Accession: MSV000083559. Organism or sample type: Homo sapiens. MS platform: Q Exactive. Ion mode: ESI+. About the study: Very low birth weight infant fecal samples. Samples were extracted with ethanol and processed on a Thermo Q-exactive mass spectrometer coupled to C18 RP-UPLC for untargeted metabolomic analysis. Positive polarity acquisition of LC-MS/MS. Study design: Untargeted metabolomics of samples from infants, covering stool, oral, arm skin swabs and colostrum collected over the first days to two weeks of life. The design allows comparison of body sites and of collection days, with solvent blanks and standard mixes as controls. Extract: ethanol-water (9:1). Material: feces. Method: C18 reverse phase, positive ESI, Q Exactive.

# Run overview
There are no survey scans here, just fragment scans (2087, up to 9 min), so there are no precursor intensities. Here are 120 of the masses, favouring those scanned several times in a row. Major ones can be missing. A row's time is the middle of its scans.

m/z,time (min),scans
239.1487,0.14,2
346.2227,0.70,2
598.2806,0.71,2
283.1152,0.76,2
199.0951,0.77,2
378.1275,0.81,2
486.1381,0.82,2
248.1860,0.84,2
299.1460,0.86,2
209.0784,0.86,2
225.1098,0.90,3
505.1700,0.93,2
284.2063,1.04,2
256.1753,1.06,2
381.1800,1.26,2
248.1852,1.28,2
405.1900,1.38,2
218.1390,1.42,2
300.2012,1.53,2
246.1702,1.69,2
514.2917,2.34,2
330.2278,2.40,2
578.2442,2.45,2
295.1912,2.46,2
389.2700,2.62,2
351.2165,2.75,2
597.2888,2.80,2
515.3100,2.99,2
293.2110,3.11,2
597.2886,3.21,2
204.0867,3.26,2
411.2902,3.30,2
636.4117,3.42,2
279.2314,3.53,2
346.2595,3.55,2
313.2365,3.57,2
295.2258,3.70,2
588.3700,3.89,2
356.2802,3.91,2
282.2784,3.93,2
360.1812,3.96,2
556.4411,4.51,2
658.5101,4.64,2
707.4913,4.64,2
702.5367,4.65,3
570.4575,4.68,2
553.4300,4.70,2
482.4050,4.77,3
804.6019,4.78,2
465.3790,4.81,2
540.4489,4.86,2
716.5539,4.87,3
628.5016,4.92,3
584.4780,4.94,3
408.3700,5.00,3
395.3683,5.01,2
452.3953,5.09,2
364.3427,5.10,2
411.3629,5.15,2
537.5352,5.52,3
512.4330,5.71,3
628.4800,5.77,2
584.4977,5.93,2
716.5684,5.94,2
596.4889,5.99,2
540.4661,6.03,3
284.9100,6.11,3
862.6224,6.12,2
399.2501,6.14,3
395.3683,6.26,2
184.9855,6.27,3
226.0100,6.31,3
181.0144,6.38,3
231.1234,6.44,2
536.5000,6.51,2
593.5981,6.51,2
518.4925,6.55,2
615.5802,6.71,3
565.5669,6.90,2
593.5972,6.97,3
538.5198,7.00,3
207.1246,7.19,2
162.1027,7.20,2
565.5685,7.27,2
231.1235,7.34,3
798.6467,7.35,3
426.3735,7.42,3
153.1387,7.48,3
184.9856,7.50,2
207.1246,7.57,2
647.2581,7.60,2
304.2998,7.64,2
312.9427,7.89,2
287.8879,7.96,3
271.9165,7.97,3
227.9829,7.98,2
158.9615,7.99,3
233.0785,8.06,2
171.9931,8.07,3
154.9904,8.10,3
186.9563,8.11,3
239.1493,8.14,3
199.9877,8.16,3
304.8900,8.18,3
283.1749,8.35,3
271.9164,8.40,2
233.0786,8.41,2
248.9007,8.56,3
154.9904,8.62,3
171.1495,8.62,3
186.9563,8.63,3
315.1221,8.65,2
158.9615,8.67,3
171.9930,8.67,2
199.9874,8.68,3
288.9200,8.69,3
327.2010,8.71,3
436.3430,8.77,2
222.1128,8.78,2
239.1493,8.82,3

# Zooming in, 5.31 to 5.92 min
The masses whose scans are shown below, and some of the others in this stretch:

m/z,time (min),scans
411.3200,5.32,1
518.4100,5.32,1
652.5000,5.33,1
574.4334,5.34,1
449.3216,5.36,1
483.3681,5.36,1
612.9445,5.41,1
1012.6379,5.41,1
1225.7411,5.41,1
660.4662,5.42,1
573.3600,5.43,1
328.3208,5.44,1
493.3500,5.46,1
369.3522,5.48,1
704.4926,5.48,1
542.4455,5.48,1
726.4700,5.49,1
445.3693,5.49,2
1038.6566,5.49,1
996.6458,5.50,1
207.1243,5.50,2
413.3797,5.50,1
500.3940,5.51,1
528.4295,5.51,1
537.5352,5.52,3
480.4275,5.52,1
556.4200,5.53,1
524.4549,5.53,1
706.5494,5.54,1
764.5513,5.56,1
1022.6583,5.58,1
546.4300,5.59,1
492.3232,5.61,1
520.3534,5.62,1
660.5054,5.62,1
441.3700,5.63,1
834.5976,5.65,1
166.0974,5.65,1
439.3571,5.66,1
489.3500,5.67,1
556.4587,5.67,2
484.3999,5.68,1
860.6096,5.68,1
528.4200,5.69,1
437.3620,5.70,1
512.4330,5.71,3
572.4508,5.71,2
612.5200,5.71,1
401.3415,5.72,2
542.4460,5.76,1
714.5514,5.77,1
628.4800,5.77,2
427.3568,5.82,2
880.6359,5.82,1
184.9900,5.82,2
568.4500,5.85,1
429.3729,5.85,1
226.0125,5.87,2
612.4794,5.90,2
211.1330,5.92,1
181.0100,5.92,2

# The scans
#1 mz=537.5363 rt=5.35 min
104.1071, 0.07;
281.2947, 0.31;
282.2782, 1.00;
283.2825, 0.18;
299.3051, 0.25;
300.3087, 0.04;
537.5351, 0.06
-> [M+H]+ of C34H68N2O2; a weak lead is N-[2-(hexadecanoylamino)ethyl]hexadecanamide, CCCCCCCCCCCCCCCC(=O)NCCNC(=O)CCCCCCCCCCCCCCC or something close to it. Confidence 0.67.
Peak assignments: 104.1071 C5H14NO+; 281.2947 C18H37N2+; 282.2782 C18H36NO+; 299.3051 C18H39N2O+; 537.5351 C34H69N2O2+ precursor

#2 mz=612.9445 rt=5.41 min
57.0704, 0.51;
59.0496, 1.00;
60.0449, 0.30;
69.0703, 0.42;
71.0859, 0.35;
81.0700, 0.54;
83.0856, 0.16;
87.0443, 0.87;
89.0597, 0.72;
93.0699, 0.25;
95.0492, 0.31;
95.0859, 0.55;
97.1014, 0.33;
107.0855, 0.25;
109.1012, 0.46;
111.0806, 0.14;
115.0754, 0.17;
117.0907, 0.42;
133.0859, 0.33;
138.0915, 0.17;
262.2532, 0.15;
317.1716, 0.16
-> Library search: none. No confident formula. Fragments with one fitting formula: 109.1012 C8H13+, 107.0855 C8H11+, 97.1014 C7H13+, 95.0859 C7H11+, 93.0699 C7H9+, 89.0597 C4H9O2+, 87.0443 C4H7O2+, 83.0856 C6H11+, 81.0700 C6H9+, 71.0859 C5H11+, 69.0703 C5H9+, 60.0449 C2H6NO+, 59.0496 C3H7O+, 57.0704 C4H9+. Commonly read as 89.0597 (polyethylene glycol unit), though other structures fit.

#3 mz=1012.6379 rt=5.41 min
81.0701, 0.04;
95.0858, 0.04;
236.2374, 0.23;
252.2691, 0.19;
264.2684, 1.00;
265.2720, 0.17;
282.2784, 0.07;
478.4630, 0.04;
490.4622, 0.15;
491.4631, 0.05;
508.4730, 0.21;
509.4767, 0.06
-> Ion formula probably C50H94NO19+. Confidence 0.74.
Peak assignments: 81.0701 C6H9+; 95.0858 C7H11+; 236.2374 C16H30N+; 252.2691 C17H34N+; 264.2684 C18H34N+; 282.2784 C18H36NO+; 478.4630 C31H60NO2+; 490.4622 C32H60NO2+; 508.4730 C32H62NO3+

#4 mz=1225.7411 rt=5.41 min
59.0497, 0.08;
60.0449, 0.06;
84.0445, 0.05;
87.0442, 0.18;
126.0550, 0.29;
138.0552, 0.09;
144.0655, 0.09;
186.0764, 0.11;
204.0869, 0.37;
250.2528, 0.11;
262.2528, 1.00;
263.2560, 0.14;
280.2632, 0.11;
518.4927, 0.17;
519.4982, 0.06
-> Composition C60H109N2O23+; not identified further. Confidence 0.91.
Peak assignments: 59.0497 C3H7O+; 60.0449 C2H6NO+; 84.0445 C4H6NO+; 87.0442 C4H7O2+; 126.0550 C6H8NO2+; 138.0552 C7H8NO2+; 144.0655 C6H10NO3+; 186.0764 C8H12NO4+; 204.0869 C8H14NO5+; 250.2528 C17H32N+; 262.2528 C18H32N+; 280.2632 C18H34NO+; 518.4927 C34H64NO2+

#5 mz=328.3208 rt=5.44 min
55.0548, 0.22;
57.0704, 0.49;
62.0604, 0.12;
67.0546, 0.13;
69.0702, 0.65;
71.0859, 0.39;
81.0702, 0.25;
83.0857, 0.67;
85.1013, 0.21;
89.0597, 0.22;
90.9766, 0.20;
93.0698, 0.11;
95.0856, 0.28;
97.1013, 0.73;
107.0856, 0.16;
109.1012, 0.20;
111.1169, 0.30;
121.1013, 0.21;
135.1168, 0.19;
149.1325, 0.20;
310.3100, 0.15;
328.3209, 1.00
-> Composition C20H42NO2+; not identified further. Confidence 1.00.
Peak assignments: 55.0548 C4H7+; 57.0704 C4H9+; 62.0604 C2H8NO+; 67.0546 C5H7+; 69.0702 C5H9+; 71.0859 C5H11+; 81.0702 C6H9+; 83.0857 C6H11+; 85.1013 C6H13+; 93.0698 C7H9+; 95.0856 C7H11+; 97.1013 C7H13+; 107.0856 C8H11+; 109.1012 C8H13+; 111.1169 C8H15+; 135.1168 C10H15+; 149.1325 C11H17+; 310.3100 C20H40NO+ loss of H2O; 328.3209 C20H42NO2+ precursor

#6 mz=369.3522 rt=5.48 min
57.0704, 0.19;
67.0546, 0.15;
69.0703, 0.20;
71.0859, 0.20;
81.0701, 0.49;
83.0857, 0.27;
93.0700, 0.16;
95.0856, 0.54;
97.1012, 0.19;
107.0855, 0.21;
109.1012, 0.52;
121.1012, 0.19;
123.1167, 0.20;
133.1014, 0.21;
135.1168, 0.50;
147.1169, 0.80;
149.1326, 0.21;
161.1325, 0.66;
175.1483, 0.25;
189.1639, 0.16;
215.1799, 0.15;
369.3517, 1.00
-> Level 4: C27H45+.
Peak assignments: 57.0704 C4H9+; 67.0546 C5H7+; 69.0703 C5H9+; 71.0859 C5H11+; 81.0701 C6H9+; 83.0857 C6H11+; 93.0700 C7H9+; 95.0856 C7H11+; 97.1012 C7H13+; 107.0855 C8H11+; 109.1012 C8H13+; 123.1167 C9H15+; 133.1014 C10H13+; 135.1168 C10H15+; 147.1169 C11H15+; 149.1326 C11H17+; 161.1325 C12H17+; 175.1483 C13H19+ loss of C14H26; 189.1639 C14H21+ loss of C13H24; 215.1799 C16H23+ loss of C11H22; 369.3517 C27H45+ precursor

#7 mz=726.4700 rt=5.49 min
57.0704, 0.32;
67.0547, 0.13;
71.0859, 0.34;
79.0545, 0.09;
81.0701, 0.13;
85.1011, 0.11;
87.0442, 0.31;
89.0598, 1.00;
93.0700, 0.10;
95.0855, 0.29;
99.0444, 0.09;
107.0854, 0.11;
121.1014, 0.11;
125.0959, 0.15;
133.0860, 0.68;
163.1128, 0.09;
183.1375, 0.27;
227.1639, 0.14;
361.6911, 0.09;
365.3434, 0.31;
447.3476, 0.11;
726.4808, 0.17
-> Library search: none. Tentative formulas, best first: C39H69NO9P+ 0.27. Fragments with one fitting formula: 163.1128 C11H15O+, 107.0854 C8H11+, 99.0444 C5H7O2+, 95.0855 C7H11+, 93.0700 C7H9+, 89.0598 C4H9O2+, 87.0442 C4H7O2+, 85.1011 C6H13+, 81.0701 C6H9+, 79.0545 C6H7+, 71.0859 C5H11+, 67.0547 C5H7+, 57.0704 C4H9+. Commonly read as 89.0598 (polyethylene glycol unit), though other structures fit.

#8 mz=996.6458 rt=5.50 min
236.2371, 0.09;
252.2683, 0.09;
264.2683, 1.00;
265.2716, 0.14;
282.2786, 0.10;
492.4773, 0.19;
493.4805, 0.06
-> Ion formula probably C50H94NO18+. Confidence 0.65.
Peak assignments: 236.2371 C16H30N+; 252.2683 C17H34N+; 264.2683 C18H34N+; 282.2786 C18H36NO+; 492.4773 C32H62NO2+
Chance of each structure for C50H93NO18 [M+H]+: CCCCCCCCCCCCCC=CC(O)C(COC1OC(CO)C(OC2OC(CO)C(OC3OC(CO)C(O)C(O)C3O)C(O)C2O)C(O)C1O)NC(=O)CCCCCCCCCCCCC: 16%; iGb3Cer d18:1/14:0, CCCCCCCCCCCCCC=CC(O)C(COC1OC(CO)C(OC2OC(CO)C(O)C(OC3OC(CO)C(O)C(O)C3O)C2O)C(O)C1O)NC(=O)CCCCCCCCCCCCC: 6%; none of these: 78%

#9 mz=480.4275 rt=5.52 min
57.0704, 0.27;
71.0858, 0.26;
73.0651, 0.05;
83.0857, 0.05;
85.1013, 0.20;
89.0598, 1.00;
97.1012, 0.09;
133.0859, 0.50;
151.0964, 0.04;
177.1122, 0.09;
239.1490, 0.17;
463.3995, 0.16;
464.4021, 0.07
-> C26H58NO6+; most likely C26H54O6 as [M+NH4]+. No structure assigned. Confidence 0.99.
Peak assignments: 57.0704 C4H9+; 71.0858 C5H11+; 73.0651 C4H9O+; 83.0857 C6H11+; 85.1013 C6H13+; 97.1012 C7H13+; 151.0964 C6H15O4+; 239.1490 C10H23O6+; 463.3995 C26H55O6+ loss of NH3
Chance of each structure for C26H54O6 [M+NH4]+: 2-[2-[2-[2-(2-hexadecoxyethoxy)ethoxy]ethoxy]ethoxy]ethanol, CCCCCCCCCCCCCCCCOCCOCCOCCOCCOCCO: 48%; none of these: 52%

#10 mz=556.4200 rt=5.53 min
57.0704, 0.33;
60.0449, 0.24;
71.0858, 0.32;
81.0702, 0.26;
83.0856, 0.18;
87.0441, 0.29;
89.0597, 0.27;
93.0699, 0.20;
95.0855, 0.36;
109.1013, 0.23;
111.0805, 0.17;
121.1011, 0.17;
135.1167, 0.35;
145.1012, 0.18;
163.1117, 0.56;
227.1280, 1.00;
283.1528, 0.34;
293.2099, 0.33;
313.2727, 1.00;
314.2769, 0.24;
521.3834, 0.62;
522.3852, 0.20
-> Composition C31H58NO7+; not identified further. Confidence 0.99.
Peak assignments: 57.0704 C4H9+; 71.0858 C5H11+; 81.0702 C6H9+; 83.0856 C6H11+; 87.0441 C4H7O2+; 93.0699 C7H9+; 95.0855 C7H11+; 109.1013 C8H13+; 111.0805 C7H11O+; 135.1167 C10H15+; 145.1012 C11H13+; 163.1117 C11H15O+; 227.1280 C12H19O4+; 283.1528 C15H23O5+; 293.2099 C18H29O3+; 313.2727 C19H37O3+; 521.3834 C31H53O6+ loss of H2O + NH3

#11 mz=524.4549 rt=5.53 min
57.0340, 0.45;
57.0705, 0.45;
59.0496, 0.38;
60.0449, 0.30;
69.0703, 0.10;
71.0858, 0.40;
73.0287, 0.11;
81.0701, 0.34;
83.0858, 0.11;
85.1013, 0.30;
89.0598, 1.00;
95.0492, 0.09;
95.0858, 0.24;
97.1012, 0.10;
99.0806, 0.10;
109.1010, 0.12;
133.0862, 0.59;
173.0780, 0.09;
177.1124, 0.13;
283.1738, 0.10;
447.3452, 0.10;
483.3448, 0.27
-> Composition C28H62NO7+; not identified further. Confidence 0.92.
Peak assignments: 57.0340 C3H5O+; 57.0705 C4H9+; 59.0496 C3H7O+; 69.0703 C5H9+; 71.0858 C5H11+; 73.0287 C3H5O2+; 81.0701 C6H9+; 83.0858 C6H11+; 85.1013 C6H13+; 95.0492 C6H7O+; 95.0858 C7H11+; 97.1012 C7H13+; 99.0806 C6H11O+; 109.1010 C8H13+; 283.1738 C12H27O7+

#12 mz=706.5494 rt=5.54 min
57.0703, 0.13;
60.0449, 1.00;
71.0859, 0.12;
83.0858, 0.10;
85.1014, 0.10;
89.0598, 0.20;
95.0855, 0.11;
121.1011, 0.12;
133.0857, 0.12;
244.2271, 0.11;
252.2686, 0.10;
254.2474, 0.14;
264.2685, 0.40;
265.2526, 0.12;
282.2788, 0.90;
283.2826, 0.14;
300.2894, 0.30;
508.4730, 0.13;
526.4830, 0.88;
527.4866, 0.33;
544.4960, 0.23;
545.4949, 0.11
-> C38H76NO10+; most likely C38H75NO10 as [M+H]+. No structure assigned. Confidence 0.98.
Peak assignments: 57.0703 C4H9+; 60.0449 C2H6NO+; 71.0859 C5H11+; 83.0858 C6H11+; 85.1014 C6H13+; 95.0855 C7H11+; 244.2271 C14H30NO2+; 252.2686 C17H34N+; 254.2474 C16H32NO+; 264.2685 C18H34N+; 265.2526 C18H33O+; 282.2788 C18H36NO+; 300.2894 C18H38NO2+; 508.4730 C32H62NO3+ loss of C6H14O7; 526.4830 C32H64NO4+ loss of C6H12O6; 544.4960 C32H66NO5+ loss of C6H10O5; 545.4949 C36H65O3+

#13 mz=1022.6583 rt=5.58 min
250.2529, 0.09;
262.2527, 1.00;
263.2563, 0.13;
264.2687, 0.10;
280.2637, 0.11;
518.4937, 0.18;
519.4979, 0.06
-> C52H96NO18+; most likely C52H95NO18 as [M+H]+. No structure assigned. Confidence 0.94.
Peak assignments: 250.2529 C17H32N+; 262.2527 C18H32N+; 264.2687 C18H34N+; 280.2637 C18H34NO+; 518.4937 C34H64NO2+
Chance of each structure for C52H95NO18 [M+H]+: CCCCCCCCCC=CCCC=CC(O)C(COC1OC(CO)C(OC2OC(CO)C(OC3OC(CO)C(O)C(O)C3O)C(O)C2O)C(O)C1O)NC(=O)CCCCCCCCCCCCCCC: 10%; none of these: 90%

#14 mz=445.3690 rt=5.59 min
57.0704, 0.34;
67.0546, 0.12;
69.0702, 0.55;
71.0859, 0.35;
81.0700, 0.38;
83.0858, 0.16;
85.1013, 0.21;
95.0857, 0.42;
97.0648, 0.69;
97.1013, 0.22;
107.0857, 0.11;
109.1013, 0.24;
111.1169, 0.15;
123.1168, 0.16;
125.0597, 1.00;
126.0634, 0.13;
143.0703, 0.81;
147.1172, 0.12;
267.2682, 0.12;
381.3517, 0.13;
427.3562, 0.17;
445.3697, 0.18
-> Ion formula probably C29H49O3+. Confidence 0.90.
Peak assignments: 57.0704 C4H9+; 67.0546 C5H7+; 69.0702 C5H9+; 71.0859 C5H11+; 81.0700 C6H9+; 83.0858 C6H11+; 85.1013 C6H13+; 95.0857 C7H11+; 97.0648 C6H9O+; 97.1013 C7H13+; 107.0857 C8H11+; 109.1013 C8H13+; 111.1169 C8H15+; 123.1168 C9H15+; 125.0597 C7H9O2+; 143.0703 C7H11O3+; 147.1172 C11H15+; 267.2682 C18H35O+ loss of C11H14O2; 381.3517 C28H45+ loss of CH2O2 + H2O; 427.3562 C29H47O2+ loss of H2O; 445.3697 C29H49O3+ precursor

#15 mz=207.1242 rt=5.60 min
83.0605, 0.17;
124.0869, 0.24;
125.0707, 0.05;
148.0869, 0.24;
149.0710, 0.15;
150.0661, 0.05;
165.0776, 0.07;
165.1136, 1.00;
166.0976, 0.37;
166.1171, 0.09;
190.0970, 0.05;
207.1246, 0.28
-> Composition C10H15N4O+; not identified further. Confidence 1.00.
Peak assignments: 83.0605 C4H7N2+ loss of C6H8N2O; 124.0869 C6H10N3+ loss of C4H5NO; 125.0707 C6H9N2O+ loss of C4H6N2; 148.0869 C8H10N3+ loss of C2H5NO; 149.0710 C8H9N2O+ loss of C2H6N2; 150.0661 C7H8N3O+ loss of C3H7N; 165.0776 C7H9N4O+ loss of C3H6; 165.1136 C8H13N4+ loss of C2H2O; 166.0976 C8H12N3O+ loss of C2H3N; 190.0970 C10H12N3O+ loss of NH3; 207.1246 C10H15N4O+ precursor

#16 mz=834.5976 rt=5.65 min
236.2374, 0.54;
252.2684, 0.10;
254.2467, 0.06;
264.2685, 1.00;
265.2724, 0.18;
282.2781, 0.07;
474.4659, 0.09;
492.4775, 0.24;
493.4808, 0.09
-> C44H84NO13+; most likely C44H83NO13 as [M+H]+. No structure assigned. Confidence 0.95.
Peak assignments: 236.2374 C16H30N+; 252.2684 C17H34N+; 254.2467 C16H32NO+; 264.2685 C18H34N+; 282.2781 C18H36NO+; 474.4659 C32H60NO+; 492.4775 C32H62NO2+

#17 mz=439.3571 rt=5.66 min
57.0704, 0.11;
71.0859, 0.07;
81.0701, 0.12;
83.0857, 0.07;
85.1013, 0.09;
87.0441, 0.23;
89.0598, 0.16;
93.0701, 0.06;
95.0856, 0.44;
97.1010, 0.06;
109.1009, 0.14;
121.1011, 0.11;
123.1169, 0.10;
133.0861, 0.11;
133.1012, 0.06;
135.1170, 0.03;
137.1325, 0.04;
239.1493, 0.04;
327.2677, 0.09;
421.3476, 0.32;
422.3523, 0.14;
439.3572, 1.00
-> Composition C30H47O2+; not identified further. Confidence 1.00.
Peak assignments: 57.0704 C4H9+; 71.0859 C5H11+; 81.0701 C6H9+; 83.0857 C6H11+; 85.1013 C6H13+; 87.0441 C4H7O2+; 93.0701 C7H9+; 95.0856 C7H11+; 97.1010 C7H13+; 109.1009 C8H13+; 123.1169 C9H15+; 133.1012 C10H13+; 135.1170 C10H15+; 137.1325 C10H17+; 327.2677 C23H35O+ loss of C7H12O; 421.3476 C30H45O+ loss of H2O; 439.3572 C30H47O2+ precursor

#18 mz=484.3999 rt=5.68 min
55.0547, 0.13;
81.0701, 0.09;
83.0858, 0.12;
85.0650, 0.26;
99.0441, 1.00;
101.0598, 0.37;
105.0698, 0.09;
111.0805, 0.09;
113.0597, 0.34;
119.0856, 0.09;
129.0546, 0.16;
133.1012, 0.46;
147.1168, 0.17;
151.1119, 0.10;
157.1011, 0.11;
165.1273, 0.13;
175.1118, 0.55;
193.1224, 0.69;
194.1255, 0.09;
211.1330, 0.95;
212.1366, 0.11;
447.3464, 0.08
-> C28H54NO5+; most likely C28H50O5 as [M+NH4]+. No structure assigned. Confidence 0.96.
Peak assignments: 55.0547 C4H7+; 81.0701 C6H9+; 83.0858 C6H11+; 85.0650 C5H9O+; 99.0441 C5H7O2+; 101.0598 C5H9O2+; 105.0698 C8H9+; 111.0805 C7H11O+; 113.0597 C6H9O2+; 119.0856 C9H11+; 129.0546 C6H9O3+; 133.1012 C10H13+; 147.1168 C11H15+; 151.1119 C10H15O+; 157.1011 C12H13+; 165.1273 C11H17O+; 175.1118 C12H15O+; 193.1224 C12H17O2+; 211.1330 C12H19O3+

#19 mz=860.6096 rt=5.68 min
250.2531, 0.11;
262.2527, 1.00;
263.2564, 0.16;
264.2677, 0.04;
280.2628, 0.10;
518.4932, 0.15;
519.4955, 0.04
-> A weak lead: Hex2Cer 34:2;O2, C46H85NO13, [M+H]+. Confidence 0.75.
Peak assignments: 250.2531 C17H32N+; 262.2527 C18H32N+; 264.2677 C18H34N+; 280.2628 C18H34NO+; 518.4932 C34H64NO2+

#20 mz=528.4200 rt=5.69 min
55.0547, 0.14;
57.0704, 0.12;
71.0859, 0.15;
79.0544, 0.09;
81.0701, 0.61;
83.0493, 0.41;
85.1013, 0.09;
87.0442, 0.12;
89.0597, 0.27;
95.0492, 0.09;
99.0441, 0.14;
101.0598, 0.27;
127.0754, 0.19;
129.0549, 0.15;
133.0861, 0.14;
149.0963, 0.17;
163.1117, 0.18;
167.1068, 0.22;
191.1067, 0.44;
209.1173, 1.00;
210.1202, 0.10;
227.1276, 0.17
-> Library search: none. No confident formula. Fragments with one fitting formula: 129.0549 C6H9O3+, 89.0597 C4H9O2+, 87.0442 C4H7O2+, 85.1013 C6H13+, 81.0701 C6H9+, 79.0544 C6H7+, 71.0859 C5H11+, 57.0704 C4H9+, 55.0547 C4H7+. Commonly read as 89.0597 (polyethylene glycol unit), though other structures fit.

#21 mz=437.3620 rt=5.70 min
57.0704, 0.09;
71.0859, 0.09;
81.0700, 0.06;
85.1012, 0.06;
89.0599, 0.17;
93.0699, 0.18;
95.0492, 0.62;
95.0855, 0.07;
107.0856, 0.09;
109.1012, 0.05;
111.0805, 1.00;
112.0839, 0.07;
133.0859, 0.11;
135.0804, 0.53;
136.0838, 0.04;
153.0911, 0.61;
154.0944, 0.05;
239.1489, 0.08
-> Ion formula probably C27H49O4+. Confidence 0.81.
Peak assignments: 57.0704 C4H9+; 71.0859 C5H11+; 81.0700 C6H9+; 85.1012 C6H13+; 93.0699 C7H9+; 95.0492 C6H7O+; 95.0855 C7H11+; 107.0856 C8H11+; 109.1012 C8H13+; 111.0805 C7H11O+; 135.0804 C9H11O+; 153.0911 C9H13O2+

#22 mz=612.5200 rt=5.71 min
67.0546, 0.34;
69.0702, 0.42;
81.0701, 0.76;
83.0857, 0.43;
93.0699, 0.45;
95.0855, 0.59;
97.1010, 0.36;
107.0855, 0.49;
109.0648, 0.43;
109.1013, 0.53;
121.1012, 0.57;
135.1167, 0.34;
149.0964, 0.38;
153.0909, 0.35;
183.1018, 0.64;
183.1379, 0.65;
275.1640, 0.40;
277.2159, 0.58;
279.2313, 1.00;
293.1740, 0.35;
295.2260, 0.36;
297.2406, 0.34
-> Ion formula probably C36H70NO6+. Confidence 0.56.
Peak assignments: 67.0546 C5H7+; 69.0702 C5H9+; 81.0701 C6H9+; 83.0857 C6H11+; 93.0699 C7H9+; 95.0855 C7H11+; 97.1010 C7H13+; 107.0855 C8H11+; 109.0648 C7H9O+; 109.1013 C8H13+; 135.1167 C10H15+; 149.0964 C10H13O+; 153.0909 C9H13O2+; 183.1018 C10H15O3+; 183.1379 C11H19O2+; 275.1640 C17H23O3+; 277.2159 C18H29O2+; 279.2313 C18H31O2+; 293.1740 C17H25O4+; 295.2260 C18H31O3+

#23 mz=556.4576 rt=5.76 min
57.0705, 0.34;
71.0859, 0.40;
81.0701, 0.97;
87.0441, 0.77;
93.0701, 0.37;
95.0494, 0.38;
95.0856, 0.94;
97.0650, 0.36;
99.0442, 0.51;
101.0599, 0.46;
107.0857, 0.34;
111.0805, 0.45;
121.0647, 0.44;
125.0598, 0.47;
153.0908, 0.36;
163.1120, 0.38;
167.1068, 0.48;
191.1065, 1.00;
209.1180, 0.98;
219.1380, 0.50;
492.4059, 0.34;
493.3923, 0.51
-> Ion formula probably C32H62NO6+. Confidence 0.88.
Peak assignments: 57.0705 C4H9+; 71.0859 C5H11+; 81.0701 C6H9+; 87.0441 C4H7O2+; 93.0701 C7H9+; 95.0494 C6H7O+; 95.0856 C7H11+; 97.0650 C6H9O+; 99.0442 C5H7O2+; 101.0599 C5H9O2+; 107.0857 C8H11+; 111.0805 C7H11O+; 121.0647 C8H9O+; 125.0598 C7H9O2+; 153.0908 C9H13O2+; 163.1120 C11H15O+; 167.1068 C10H15O2+; 191.1065 C12H15O2+; 209.1180 C12H17O3+; 219.1380 C14H19O2+; 492.4059 C30H54NO4+

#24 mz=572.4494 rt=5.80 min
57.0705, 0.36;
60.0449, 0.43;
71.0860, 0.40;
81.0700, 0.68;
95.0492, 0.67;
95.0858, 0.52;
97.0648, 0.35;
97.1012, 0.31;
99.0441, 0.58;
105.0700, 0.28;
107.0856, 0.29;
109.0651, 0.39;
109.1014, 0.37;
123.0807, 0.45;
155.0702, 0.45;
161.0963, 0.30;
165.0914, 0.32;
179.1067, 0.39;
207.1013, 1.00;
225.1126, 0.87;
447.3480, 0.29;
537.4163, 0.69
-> Ion formula probably C32H62NO7+. Confidence 0.78.
Peak assignments: 57.0705 C4H9+; 71.0860 C5H11+; 81.0700 C6H9+; 95.0492 C6H7O+; 95.0858 C7H11+; 97.0648 C6H9O+; 97.1012 C7H13+; 99.0441 C5H7O2+; 105.0700 C8H9+; 107.0856 C8H11+; 109.0651 C7H9O+; 109.1014 C8H13+; 123.0807 C8H11O+; 155.0702 C8H11O3+; 161.0963 C11H13O+; 165.0914 C10H13O2+; 179.1067 C11H15O2+; 207.1013 C12H15O3+; 225.1126 C12H17O4+; 537.4163 C32H57O6+ loss of H2O + NH3

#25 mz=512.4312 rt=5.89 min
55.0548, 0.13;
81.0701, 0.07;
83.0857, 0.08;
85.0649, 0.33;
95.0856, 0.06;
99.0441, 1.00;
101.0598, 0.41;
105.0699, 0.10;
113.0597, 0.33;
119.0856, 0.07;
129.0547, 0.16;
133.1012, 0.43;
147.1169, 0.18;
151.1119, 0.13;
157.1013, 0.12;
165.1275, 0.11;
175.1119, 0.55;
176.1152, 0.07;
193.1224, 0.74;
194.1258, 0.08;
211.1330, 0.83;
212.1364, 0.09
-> C30H58NO5+; most likely C30H54O5 as [M+NH4]+. No structure assigned. Confidence 0.78.
Peak assignments: 55.0548 C4H7+; 81.0701 C6H9+; 83.0857 C6H11+; 85.0649 C5H9O+; 95.0856 C7H11+; 99.0441 C5H7O2+; 101.0598 C5H9O2+; 105.0699 C8H9+; 113.0597 C6H9O2+; 119.0856 C9H11+; 129.0547 C6H9O3+; 133.1012 C10H13+; 147.1169 C11H15+; 151.1119 C10H15O+; 157.1013 C12H13+; 165.1275 C11H17O+; 175.1119 C12H15O+; 193.1224 C12H17O2+; 211.1330 C12H19O3+

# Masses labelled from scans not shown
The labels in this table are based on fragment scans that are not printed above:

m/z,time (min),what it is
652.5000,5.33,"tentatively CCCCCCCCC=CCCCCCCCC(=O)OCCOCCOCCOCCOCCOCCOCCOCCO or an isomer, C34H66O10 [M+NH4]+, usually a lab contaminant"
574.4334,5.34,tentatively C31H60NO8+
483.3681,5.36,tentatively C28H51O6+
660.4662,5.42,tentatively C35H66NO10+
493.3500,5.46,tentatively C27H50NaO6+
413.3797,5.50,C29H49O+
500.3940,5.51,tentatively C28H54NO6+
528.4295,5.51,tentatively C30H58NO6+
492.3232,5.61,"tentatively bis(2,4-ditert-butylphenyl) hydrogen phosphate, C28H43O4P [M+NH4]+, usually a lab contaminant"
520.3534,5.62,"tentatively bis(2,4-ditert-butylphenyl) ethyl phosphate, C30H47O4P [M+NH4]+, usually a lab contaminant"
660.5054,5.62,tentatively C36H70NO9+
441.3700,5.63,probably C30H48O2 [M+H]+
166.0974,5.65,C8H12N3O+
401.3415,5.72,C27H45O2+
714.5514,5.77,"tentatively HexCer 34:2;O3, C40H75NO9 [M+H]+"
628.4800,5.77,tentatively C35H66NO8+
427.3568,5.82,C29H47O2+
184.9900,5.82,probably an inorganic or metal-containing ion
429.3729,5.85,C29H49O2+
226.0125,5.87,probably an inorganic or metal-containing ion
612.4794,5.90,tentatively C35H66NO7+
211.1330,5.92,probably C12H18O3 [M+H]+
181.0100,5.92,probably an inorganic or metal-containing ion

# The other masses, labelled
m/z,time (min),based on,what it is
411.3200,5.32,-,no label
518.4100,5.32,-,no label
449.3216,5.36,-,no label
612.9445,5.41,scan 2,no label
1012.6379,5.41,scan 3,tentatively C50H94NO19+
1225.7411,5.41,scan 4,C60H109N2O23+
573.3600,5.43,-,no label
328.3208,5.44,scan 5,C20H42NO2+
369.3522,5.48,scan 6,C27H45+
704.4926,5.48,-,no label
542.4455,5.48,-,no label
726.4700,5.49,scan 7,no label
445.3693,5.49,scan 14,tentatively C29H49O3+
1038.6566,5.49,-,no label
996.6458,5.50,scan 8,tentatively C50H94NO18+
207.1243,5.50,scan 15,C10H15N4O+
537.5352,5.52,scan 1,"tentatively N-[2-(hexadecanoylamino)ethyl]hexadecanamide or an isomer, C34H68N2O2 [M+H]+, usually a lab contaminant"
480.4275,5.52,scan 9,probably C26H54O6 [M+NH4]+
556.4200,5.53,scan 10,C31H58NO7+
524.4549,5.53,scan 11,C28H62NO7+
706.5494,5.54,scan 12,probably C38H75NO10 [M+H]+
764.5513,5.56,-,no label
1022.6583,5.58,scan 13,probably C52H95NO18 [M+H]+
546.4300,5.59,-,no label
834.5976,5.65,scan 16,probably C44H83NO13 [M+H]+
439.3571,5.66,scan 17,C30H47O2+
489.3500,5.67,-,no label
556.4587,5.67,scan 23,tentatively C32H62NO6+
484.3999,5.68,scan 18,probably C28H50O5 [M+NH4]+
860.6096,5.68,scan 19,"tentatively Hex2Cer 34:2;O2, C46H85NO13 [M+H]+"
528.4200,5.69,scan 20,no label
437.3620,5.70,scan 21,tentatively C27H49O4+
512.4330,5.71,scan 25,probably C30H54O5 [M+NH4]+
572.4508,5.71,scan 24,tentatively C32H62NO7+
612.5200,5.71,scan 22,tentatively C36H70NO6+
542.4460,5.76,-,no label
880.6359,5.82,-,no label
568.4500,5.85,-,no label